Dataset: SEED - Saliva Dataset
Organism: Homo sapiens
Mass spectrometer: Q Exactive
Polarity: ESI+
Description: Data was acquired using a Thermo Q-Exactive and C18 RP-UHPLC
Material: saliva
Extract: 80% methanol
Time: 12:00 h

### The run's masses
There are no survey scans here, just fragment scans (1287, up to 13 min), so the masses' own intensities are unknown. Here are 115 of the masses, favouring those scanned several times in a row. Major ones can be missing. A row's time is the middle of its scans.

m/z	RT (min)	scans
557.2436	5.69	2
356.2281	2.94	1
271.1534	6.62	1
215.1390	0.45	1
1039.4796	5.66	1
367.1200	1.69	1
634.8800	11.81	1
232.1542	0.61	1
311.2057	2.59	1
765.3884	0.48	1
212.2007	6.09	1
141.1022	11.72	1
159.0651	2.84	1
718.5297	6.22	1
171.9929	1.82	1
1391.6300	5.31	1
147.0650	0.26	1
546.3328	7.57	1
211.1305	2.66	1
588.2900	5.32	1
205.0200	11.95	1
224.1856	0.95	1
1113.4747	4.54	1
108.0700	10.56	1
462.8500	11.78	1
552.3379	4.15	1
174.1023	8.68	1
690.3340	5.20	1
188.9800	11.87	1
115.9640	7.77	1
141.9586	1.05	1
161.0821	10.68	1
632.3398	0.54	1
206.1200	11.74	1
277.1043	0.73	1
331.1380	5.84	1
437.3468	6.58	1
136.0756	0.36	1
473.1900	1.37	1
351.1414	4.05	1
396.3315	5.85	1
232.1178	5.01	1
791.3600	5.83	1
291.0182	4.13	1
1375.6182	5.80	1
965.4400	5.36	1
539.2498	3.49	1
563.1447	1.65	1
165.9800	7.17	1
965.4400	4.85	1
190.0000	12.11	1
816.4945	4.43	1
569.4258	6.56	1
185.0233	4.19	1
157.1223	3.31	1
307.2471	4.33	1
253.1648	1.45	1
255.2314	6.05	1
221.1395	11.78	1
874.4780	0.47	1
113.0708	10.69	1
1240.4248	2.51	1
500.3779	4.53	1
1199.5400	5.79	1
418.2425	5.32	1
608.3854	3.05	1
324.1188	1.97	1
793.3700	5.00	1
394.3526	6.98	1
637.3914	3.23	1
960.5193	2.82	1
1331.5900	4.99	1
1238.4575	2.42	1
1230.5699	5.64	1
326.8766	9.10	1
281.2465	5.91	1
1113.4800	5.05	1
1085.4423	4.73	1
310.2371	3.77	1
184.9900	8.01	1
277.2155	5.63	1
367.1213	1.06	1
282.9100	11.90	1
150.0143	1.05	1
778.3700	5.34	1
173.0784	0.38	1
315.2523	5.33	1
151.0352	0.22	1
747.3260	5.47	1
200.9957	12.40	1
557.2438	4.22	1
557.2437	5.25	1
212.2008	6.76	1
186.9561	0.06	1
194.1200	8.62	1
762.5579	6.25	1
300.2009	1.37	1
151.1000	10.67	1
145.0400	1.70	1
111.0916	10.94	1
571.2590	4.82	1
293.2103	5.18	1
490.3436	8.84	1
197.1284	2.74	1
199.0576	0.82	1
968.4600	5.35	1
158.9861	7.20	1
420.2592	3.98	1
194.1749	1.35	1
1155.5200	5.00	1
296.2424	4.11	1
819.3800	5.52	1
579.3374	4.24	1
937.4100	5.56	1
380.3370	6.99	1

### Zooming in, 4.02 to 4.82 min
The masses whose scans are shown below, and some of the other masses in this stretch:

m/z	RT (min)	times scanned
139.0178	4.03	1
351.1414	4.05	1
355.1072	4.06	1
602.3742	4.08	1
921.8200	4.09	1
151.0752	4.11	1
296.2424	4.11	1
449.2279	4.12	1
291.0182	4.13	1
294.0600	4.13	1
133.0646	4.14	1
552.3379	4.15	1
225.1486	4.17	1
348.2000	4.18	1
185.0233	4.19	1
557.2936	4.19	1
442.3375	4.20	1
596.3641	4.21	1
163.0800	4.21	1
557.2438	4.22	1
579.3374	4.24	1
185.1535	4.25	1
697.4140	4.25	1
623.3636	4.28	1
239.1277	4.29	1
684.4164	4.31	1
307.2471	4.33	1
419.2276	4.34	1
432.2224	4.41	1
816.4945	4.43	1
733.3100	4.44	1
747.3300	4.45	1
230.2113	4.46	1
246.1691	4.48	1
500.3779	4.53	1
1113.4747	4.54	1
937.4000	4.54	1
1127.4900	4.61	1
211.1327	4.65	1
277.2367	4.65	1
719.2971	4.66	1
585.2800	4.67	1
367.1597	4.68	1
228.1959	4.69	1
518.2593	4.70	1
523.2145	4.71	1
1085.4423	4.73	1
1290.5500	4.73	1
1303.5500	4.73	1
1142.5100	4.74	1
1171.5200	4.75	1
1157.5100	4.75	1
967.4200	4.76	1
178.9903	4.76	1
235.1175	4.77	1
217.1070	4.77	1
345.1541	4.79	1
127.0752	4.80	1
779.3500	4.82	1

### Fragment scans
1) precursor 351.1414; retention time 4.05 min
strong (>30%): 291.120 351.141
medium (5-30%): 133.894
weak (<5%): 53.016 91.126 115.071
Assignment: Tentative composition C16H24NaO7+. Estimated probability 0.88.
Peaks: m/z 351.141 C16H24NaO7+ precursor; m/z 291.120 C14H20NaO5+ loss of C2H4O2

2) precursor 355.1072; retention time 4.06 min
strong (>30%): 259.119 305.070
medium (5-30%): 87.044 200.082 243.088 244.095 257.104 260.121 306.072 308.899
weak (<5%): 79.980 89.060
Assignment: Ion C14H19N4O5S+, likely [M+H]+ of C14H18N4O5S; structure open. Estimated probability 0.95.
Peaks: m/z 305.070 C13H13N4O3S+; m/z 259.119 C13H15N4O2+ loss of CH4O3S; m/z 257.104 C13H13N4O2+; m/z 244.095 C12H12N4O2+•; m/z 243.088 C12H11N4O2+; m/z 200.082 C11H10N3O+; m/z 89.060 C4H9O2+; m/z 87.044 C4H7O2+

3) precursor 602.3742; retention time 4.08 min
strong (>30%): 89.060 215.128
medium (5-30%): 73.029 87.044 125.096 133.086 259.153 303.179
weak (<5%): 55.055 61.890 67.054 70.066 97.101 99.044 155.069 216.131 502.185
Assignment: Ion C27H56NO13+, likely [M+NH4]+ of C27H52O13; structure open. Estimated probability 0.96.
Peaks: m/z 303.179 C15H27O6+; m/z 259.153 C13H23O5+; m/z 215.128 C11H19O4+; m/z 133.086 C6H13O3+; m/z 125.096 C8H13O+; m/z 99.044 C5H7O2+; m/z 89.060 C4H9O2+; m/z 87.044 C4H7O2+; m/z 73.029 C3H5O2+
Chance of each structure for C27H52O13 [M+NH4]+: O=C(O)CCCCCCCC(=O)OCCOCCOCCOCCOCCOCCOCCOCCOCCO (in silico), p=0.15; O=C(CCCCCCCC(=O)OCCOCCOCCOCCOCCO)OCCOCCOCCOCCO (in silico), p=0.07; other, p=0.78

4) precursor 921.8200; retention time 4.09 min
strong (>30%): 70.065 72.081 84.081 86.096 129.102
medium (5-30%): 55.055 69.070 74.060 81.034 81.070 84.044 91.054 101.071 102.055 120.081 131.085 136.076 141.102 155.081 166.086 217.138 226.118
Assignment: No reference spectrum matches. No confident formula. By mass alone: 131.085 C10H11+, 120.081 C8H10N+, 102.055 C4H8NO2+, 101.071 C4H9N2O+, 91.054 C7H7+, 86.096 C5H12N+, 84.081 C5H10N+, 84.044 C4H6NO+, 81.070 C6H9+, 81.034 C5H5O+, 74.060 C3H8NO+, 72.081 C4H10N+, 70.065 C4H8N+, 69.070 C5H9+, 55.055 C4H7+.

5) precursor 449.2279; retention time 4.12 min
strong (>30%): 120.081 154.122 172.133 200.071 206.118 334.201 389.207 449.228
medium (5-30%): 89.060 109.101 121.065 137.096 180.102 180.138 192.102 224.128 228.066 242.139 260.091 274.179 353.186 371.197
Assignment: Ion C23H33N2O7+, likely [M+H]+ of C23H32N2O7; structure open. Estimated probability 0.90. Likely class: Carboxylic acids and derivatives.
Peaks: m/z 449.228 C23H33N2O7+ precursor; m/z 389.207 C21H29N2O5+ loss of C2H4O2; m/z 371.197 C21H27N2O4+ loss of C2H6O3; m/z 353.186 C21H25N2O3+; m/z 334.201 C19H28NO4+; m/z 274.179 C17H24NO2+; m/z 260.091 C14H14NO4+; m/z 242.139 C12H20NO4+; m/z 228.066 C13H10NO3+; m/z 224.128 C12H18NO3+; m/z 206.118 C12H16NO2+; m/z 200.071 C12H10NO2+; m/z 192.102 C11H14NO2+; m/z 180.138 C11H18NO+; m/z 180.102 C10H14NO2+; m/z 172.133 C9H18NO2+; m/z 154.122 C9H16NO+; m/z 137.096 C9H13O+; m/z 121.065 C8H9O+; m/z 120.081 C8H10N+; m/z 109.101 C8H13+; m/z 89.060 C4H9O2+

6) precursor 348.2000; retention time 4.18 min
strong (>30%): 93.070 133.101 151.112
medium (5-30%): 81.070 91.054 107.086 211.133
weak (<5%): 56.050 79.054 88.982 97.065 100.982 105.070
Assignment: Ion C16H30NO7+, likely [M+NH4]+ of C16H26O7; structure open. Estimated probability 0.97.
Peaks: m/z 211.133 C12H19O3+; m/z 151.112 C10H15O+; m/z 133.101 C10H13+; m/z 107.086 C8H11+; m/z 105.070 C8H9+; m/z 93.070 C7H9+; m/z 91.054 C7H7+; m/z 81.070 C6H9+; m/z 79.054 C6H7+

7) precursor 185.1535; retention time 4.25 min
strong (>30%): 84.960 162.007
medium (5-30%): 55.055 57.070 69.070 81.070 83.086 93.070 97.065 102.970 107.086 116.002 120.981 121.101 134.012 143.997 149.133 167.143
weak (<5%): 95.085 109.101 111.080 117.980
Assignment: Ion C11H21O2+, likely [M+H]+ of C11H20O2; structure open. Some main peaks are unassigned, so the spectrum may be mixed.

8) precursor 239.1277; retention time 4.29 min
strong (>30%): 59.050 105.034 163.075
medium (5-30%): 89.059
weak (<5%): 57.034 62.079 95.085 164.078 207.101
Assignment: Ion C13H19O4+, likely [M+H]+ of C13H18O4; structure open. Estimated probability 0.98.
Peaks: m/z 163.075 C10H11O2+ loss of C3H8O2; m/z 105.034 C7H5O+; m/z 89.059 C4H9O2+; m/z 59.050 C3H7O+; m/z 57.034 C3H5O+
Chance of each structure for C13H18O4 [M+H]+: 2-[2-(2-methoxyethoxy)ethoxy]-1-phenylethanone, COCCOCCOCC(=O)c1ccccc1, p=0.14; 1-(2-hydroxypropoxy)propan-2-yl benzoate, CC(O)COCC(C)OC(=O)c1ccccc1, p=0.09; other, p=0.77

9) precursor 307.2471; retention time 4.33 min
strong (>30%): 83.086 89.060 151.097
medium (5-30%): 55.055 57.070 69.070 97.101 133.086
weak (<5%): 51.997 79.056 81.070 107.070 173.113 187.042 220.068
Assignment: Ion C16H35O5+, likely [M+H]+ of C16H34O5; structure open. Estimated probability 0.92.
Peaks: m/z 151.097 C6H15O4+; m/z 133.086 C6H13O3+; m/z 97.101 C7H13+; m/z 89.060 C4H9O2+; m/z 83.086 C6H11+; m/z 81.070 C6H9+; m/z 69.070 C5H9+; m/z 57.070 C4H9+; m/z 55.055 C4H7+
Chance of each structure for C16H34O5 [M+H]+: 10-[2-[2-(2-hydroxyethoxy)ethoxy]ethoxy]decan-1-ol, OCCCCCCCCCCOCCOCCOCCO (in silico), p=0.13; other, p=0.87

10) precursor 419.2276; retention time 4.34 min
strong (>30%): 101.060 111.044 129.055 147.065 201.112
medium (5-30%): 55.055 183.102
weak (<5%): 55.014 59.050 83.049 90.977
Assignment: [M+H]+ of C20H34O9; best candidate, uncertain: (AA-BD)2 linear, O=C(O)CCCCC(=O)OCCCCOC(=O)CCCCC(=O)OCCCCO. Estimated probability 0.61. Likely class: Hydroxy acids and derivatives.
Peaks: m/z 201.112 C10H17O4+; m/z 183.102 C10H15O3+; m/z 147.065 C6H11O4+; m/z 129.055 C6H9O3+; m/z 111.044 C6H7O2+; m/z 101.060 C5H9O2+; m/z 83.049 C5H7O+; m/z 55.055 C4H7+
Chance of each structure for C20H34O9 [M+H]+: (AA-BD)2 linear, O=C(O)CCCCC(=O)OCCCCOC(=O)CCCCC(=O)OCCCCO, p=0.61; other, p=0.39

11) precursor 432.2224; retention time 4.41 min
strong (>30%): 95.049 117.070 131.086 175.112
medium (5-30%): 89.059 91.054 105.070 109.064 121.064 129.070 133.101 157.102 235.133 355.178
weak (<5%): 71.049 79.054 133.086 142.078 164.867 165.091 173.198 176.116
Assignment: Ion C20H34NO9+, likely [M+NH4]+ of C20H30O9; structure open. Estimated probability 0.97.
Peaks: m/z 235.133 C14H19O3+; m/z 175.112 C12H15O+; m/z 157.102 C12H13+; m/z 133.101 C10H13+; m/z 133.086 C6H13O3+; m/z 131.086 C10H11+; m/z 129.070 C10H9+; m/z 121.064 C8H9O+; m/z 117.070 C9H9+; m/z 109.064 C7H9O+; m/z 105.070 C8H9+; m/z 95.049 C6H7O+; m/z 91.054 C7H7+; m/z 89.059 C4H9O2+; m/z 79.054 C6H7+

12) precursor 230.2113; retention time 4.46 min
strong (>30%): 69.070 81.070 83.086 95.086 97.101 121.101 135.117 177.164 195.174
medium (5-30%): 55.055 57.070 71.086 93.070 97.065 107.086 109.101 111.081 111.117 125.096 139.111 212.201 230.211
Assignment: The ion is C13H28NO2+. Estimated probability 0.99. Likely class: Fatty Acyls.
Peaks: m/z 230.211 C13H28NO2+ precursor; m/z 212.201 C13H26NO+ loss of H2O; m/z 195.174 C13H23O+ loss of H2O + NH3; m/z 177.164 C13H21+ loss of 2 H2O + NH3; m/z 135.117 C10H15+; m/z 125.096 C8H13O+; m/z 121.101 C9H13+; m/z 111.117 C8H15+; m/z 111.081 C7H11O+; m/z 109.101 C8H13+; m/z 107.086 C8H11+; m/z 97.101 C7H13+; m/z 97.065 C6H9O+; m/z 95.086 C7H11+; m/z 93.070 C7H9+; m/z 83.086 C6H11+; m/z 81.070 C6H9+; m/z 71.086 C5H11+; m/z 69.070 C5H9+; m/z 57.070 C4H9+; m/z 55.055 C4H7+

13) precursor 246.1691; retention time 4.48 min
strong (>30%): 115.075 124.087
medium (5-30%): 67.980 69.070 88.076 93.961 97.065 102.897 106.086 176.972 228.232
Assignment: Tentative composition C12H24NO4+.

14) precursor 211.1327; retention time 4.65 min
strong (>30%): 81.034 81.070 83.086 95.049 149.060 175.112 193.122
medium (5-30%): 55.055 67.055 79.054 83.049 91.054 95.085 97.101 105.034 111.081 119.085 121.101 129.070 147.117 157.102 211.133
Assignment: The ion is C12H19O3+. Estimated probability 1.00.
Peaks: m/z 211.133 C12H19O3+ precursor; m/z 193.122 C12H17O2+ loss of H2O; m/z 175.112 C12H15O+ loss of 2 H2O; m/z 157.102 C12H13+ loss of 3 H2O; m/z 149.060 C9H9O2+; m/z 147.117 C11H15+ loss of CH2O2 + H2O; m/z 129.070 C10H9+; m/z 121.101 C9H13+ loss of C3H6O3; m/z 119.085 C9H11+ loss of C3H8O3; m/z 111.081 C7H11O+; m/z 105.034 C7H5O+; m/z 97.101 C7H13+; m/z 95.085 C7H11+; m/z 95.049 C6H7O+; m/z 91.054 C7H7+; m/z 83.086 C6H11+; m/z 83.049 C5H7O+; m/z 81.070 C6H9+; m/z 81.034 C5H5O+; m/z 79.054 C6H7+; m/z 67.055 C5H7+; m/z 55.055 C4H7+

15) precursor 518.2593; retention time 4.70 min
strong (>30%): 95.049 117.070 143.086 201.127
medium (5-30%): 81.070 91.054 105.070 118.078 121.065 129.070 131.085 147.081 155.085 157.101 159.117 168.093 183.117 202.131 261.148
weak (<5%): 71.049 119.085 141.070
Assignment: Ion C24H40NO11+, likely [M+NH4]+ of C24H36O11; structure open. Estimated probability 0.96.
Peaks: m/z 261.148 C16H21O3+; m/z 201.127 C14H17O+; m/z 183.117 C14H15+; m/z 159.117 C12H15+; m/z 157.101 C12H13+; m/z 155.085 C12H11+; m/z 147.081 C10H11O+; m/z 143.086 C11H11+; m/z 131.085 C10H11+; m/z 129.070 C10H9+; m/z 121.065 C8H9O+; m/z 119.085 C9H11+; m/z 117.070 C9H9+; m/z 105.070 C8H9+; m/z 95.049 C6H7O+; m/z 91.054 C7H7+; m/z 81.070 C6H9+; m/z 71.049 C4H7O+

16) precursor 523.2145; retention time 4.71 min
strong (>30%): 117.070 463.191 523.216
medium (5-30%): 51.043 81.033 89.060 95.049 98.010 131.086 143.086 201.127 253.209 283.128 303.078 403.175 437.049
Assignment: Elutes with scan 15, and together they fit one molecule, C24H36O11, as [M+NH4]+ there and [M+Na]+ here. So this ion is probably C24H36NaO11+.
Peaks: m/z 523.216 C24H36NaO11+ precursor; m/z 201.127 C14H17O+; m/z 143.086 C11H11+; m/z 131.086 C10H11+; m/z 117.070 C9H9+; m/z 95.049 C6H7O+; m/z 89.060 C4H9O2+; m/z 81.033 C5H5O+

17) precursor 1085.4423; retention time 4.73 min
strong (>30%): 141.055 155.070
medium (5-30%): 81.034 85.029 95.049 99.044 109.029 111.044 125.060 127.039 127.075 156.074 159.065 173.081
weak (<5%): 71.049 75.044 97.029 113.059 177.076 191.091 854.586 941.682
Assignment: Ion C44H77O30+, likely [2M+H]+ of C22H38O15; structure open. Another ion of the same compound would help confirm this. Estimated probability 0.76.
Peaks: m/z 177.076 C7H13O5+; m/z 173.081 C8H13O4+; m/z 159.065 C7H11O4+; m/z 155.070 C8H11O3+; m/z 141.055 C7H9O3+; m/z 127.075 C7H11O2+; m/z 127.039 C6H7O3+; m/z 125.060 C7H9O2+; m/z 111.044 C6H7O2+; m/z 109.029 C6H5O2+; m/z 99.044 C5H7O2+; m/z 97.029 C5H5O2+; m/z 95.049 C6H7O+; m/z 85.029 C4H5O2+; m/z 81.034 C5H5O+

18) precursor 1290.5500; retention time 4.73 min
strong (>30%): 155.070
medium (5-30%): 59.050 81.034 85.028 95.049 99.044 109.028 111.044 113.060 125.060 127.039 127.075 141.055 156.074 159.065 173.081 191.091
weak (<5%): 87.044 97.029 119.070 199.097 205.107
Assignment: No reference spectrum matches. No confident formula. By mass alone: 155.070 C8H11O3+, 127.075 C7H11O2+, 127.039 C6H7O3+, 113.060 C6H9O2+, 109.028 C6H5O2+, 85.028 C4H5O2+, 81.034 C5H5O+, 59.050 C3H7O+.

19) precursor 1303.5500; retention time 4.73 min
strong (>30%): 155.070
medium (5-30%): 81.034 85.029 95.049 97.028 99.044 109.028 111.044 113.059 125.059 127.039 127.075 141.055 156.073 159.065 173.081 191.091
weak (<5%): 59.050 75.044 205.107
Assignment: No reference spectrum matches. No confident formula. By mass alone: 127.075 C7H11O2+, 111.044 C6H7O2+, 95.049 C6H7O+, 85.029 C4H5O2+, 81.034 C5H5O+.

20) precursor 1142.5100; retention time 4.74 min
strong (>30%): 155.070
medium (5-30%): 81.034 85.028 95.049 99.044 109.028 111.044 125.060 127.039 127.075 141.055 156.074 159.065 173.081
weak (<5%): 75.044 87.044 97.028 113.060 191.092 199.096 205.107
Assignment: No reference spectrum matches. No confident formula. By mass alone: 125.060 C7H9O2+, 85.028 C4H5O2+, 81.034 C5H5O+.

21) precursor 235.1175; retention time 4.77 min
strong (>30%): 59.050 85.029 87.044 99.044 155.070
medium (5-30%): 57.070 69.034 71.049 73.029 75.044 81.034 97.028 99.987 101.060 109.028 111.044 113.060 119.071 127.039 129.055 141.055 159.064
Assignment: The ion is C10H19O6+. Estimated probability 0.99.
Peaks: m/z 155.070 C8H11O3+; m/z 141.055 C7H9O3+; m/z 129.055 C6H9O3+; m/z 127.039 C6H7O3+; m/z 119.071 C5H11O3+; m/z 113.060 C6H9O2+; m/z 111.044 C6H7O2+; m/z 109.028 C6H5O2+; m/z 101.060 C5H9O2+; m/z 99.044 C5H7O2+; m/z 97.028 C5H5O2+; m/z 87.044 C4H7O2+; m/z 85.029 C4H5O2+; m/z 81.034 C5H5O+; m/z 75.044 C3H7O2+; m/z 73.029 C3H5O2+; m/z 71.049 C4H7O+; m/z 69.034 C4H5O+; m/z 59.050 C3H7O+; m/z 57.070 C4H9+

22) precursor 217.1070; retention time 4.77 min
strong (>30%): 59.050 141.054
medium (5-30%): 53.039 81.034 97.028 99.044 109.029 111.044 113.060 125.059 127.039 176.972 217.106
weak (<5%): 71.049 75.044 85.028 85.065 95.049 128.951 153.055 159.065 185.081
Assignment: The ion is C10H17O5+. Estimated probability 0.93.
Peaks: m/z 217.106 C10H17O5+ precursor; m/z 141.054 C7H9O3+ loss of C3H8O2; m/z 127.039 C6H7O3+ loss of C4H10O2; m/z 125.059 C7H9O2+ loss of C3H8O3; m/z 113.060 C6H9O2+; m/z 111.044 C6H7O2+; m/z 109.029 C6H5O2+; m/z 99.044 C5H7O2+; m/z 97.028 C5H5O2+; m/z 81.034 C5H5O+; m/z 59.050 C3H7O+; m/z 53.039 C4H5+

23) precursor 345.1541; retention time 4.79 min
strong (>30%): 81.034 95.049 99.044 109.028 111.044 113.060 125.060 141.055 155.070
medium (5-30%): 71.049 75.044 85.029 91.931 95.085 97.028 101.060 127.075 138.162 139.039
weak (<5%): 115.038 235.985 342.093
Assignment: The ion is C16H25O8+. Estimated probability 0.93.
Peaks: m/z 155.070 C8H11O3+; m/z 141.055 C7H9O3+; m/z 139.039 C7H7O3+; m/z 127.075 C7H11O2+; m/z 125.060 C7H9O2+; m/z 115.038 C5H7O3+; m/z 113.060 C6H9O2+; m/z 111.044 C6H7O2+; m/z 109.028 C6H5O2+; m/z 101.060 C5H9O2+; m/z 99.044 C5H7O2+; m/z 97.028 C5H5O2+; m/z 95.085 C7H11+; m/z 95.049 C6H7O+; m/z 85.029 C4H5O2+; m/z 81.034 C5H5O+; m/z 75.044 C3H7O2+; m/z 71.049 C4H7O+

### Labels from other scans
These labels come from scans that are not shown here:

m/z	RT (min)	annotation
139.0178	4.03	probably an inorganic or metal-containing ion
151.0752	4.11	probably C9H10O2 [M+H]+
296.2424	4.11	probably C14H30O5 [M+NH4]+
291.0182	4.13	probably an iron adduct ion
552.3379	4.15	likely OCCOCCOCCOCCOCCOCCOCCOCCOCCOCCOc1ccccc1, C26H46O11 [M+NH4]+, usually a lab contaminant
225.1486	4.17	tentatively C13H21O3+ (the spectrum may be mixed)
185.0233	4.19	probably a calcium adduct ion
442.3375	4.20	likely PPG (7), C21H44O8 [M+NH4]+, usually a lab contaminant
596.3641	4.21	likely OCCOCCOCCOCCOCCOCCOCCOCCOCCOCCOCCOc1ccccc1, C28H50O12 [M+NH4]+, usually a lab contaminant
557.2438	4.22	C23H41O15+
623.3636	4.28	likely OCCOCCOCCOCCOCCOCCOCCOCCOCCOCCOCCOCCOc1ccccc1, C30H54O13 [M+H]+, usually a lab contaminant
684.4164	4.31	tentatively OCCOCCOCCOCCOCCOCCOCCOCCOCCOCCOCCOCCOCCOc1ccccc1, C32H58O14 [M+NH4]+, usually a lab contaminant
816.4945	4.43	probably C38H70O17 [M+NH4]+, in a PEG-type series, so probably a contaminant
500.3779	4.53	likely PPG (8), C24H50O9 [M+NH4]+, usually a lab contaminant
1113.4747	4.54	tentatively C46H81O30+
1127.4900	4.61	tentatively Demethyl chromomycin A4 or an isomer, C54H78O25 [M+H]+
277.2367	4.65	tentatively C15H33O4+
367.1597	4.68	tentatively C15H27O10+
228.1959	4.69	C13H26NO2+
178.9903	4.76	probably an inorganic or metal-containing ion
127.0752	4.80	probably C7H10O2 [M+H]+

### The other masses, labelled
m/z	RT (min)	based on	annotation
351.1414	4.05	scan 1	tentatively C16H24NaO7+
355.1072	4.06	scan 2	probably C14H18N4O5S [M+H]+
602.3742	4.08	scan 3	probably C27H52O13 [M+NH4]+
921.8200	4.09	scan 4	no label
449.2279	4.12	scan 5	probably C23H32N2O7 [M+H]+
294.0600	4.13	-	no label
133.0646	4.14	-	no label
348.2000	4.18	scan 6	probably C16H26O7 [M+NH4]+
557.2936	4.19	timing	probably [M+Na]+ of the molecule that gives 552.3379 (likely OCCOCCOCCOCCOCCOCCOCCOCCOCCOCCOc1ccccc1), usually a lab contaminant
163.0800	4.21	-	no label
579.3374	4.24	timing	probably [M+H]+ of the molecule that gives 596.3641 (likely OCCOCCOCCOCCOCCOCCOCCOCCOCCOCCOCCOc1ccccc1), usually a lab contaminant
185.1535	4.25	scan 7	probably C11H20O2 [M+H]+ (the spectrum may be mixed)
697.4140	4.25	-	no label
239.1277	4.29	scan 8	probably C13H18O4 [M+H]+
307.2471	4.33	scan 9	probably C16H34O5 [M+H]+
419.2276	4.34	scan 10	tentatively (AA-BD)2 linear, C20H34O9 [M+H]+, usually a lab contaminant
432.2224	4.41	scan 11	probably C20H30O9 [M+NH4]+
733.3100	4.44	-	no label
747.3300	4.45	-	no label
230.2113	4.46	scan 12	C13H28NO2+
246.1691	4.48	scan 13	tentatively C12H24NO4+
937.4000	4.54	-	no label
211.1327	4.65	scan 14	C12H19O3+
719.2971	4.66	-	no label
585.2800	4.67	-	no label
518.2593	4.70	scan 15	probably C24H36O11 [M+NH4]+
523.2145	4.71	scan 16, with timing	probably [M+Na]+ of the molecule that gives 518.2593 (C24H36O11)
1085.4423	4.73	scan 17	probably C22H38O15 [2M+H]+
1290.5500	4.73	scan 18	no label
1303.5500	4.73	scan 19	no label
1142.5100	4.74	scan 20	no label
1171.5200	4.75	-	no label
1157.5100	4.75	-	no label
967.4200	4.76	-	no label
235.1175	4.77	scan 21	C10H19O6+
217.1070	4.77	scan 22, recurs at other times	C10H17O5+ (perhaps background, or a peak's tail)
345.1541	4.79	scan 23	C16H25O8+
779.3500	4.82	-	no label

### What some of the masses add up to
- At 4.15 min, 2 masses probably come from one molecule, likely OCCOCCOCCOCCOCCOCCOCCOCCOCCOCCOc1ccccc1 (C26H46O11), usually a lab contaminant: 552.3379 [M+NH4]+ and 557.2936 [M+Na]+.
- At 4.21 min, 2 masses probably come from one molecule, likely OCCOCCOCCOCCOCCOCCOCCOCCOCCOCCOCCOc1ccccc1 (C28H50O12), usually a lab contaminant: 596.3641 [M+NH4]+ and 579.3374 [M+H]+.
- At 4.70 min, 2 masses probably come from one molecule, C24H36O11: 518.2593 [M+NH4]+ and 523.2145 [M+Na]+.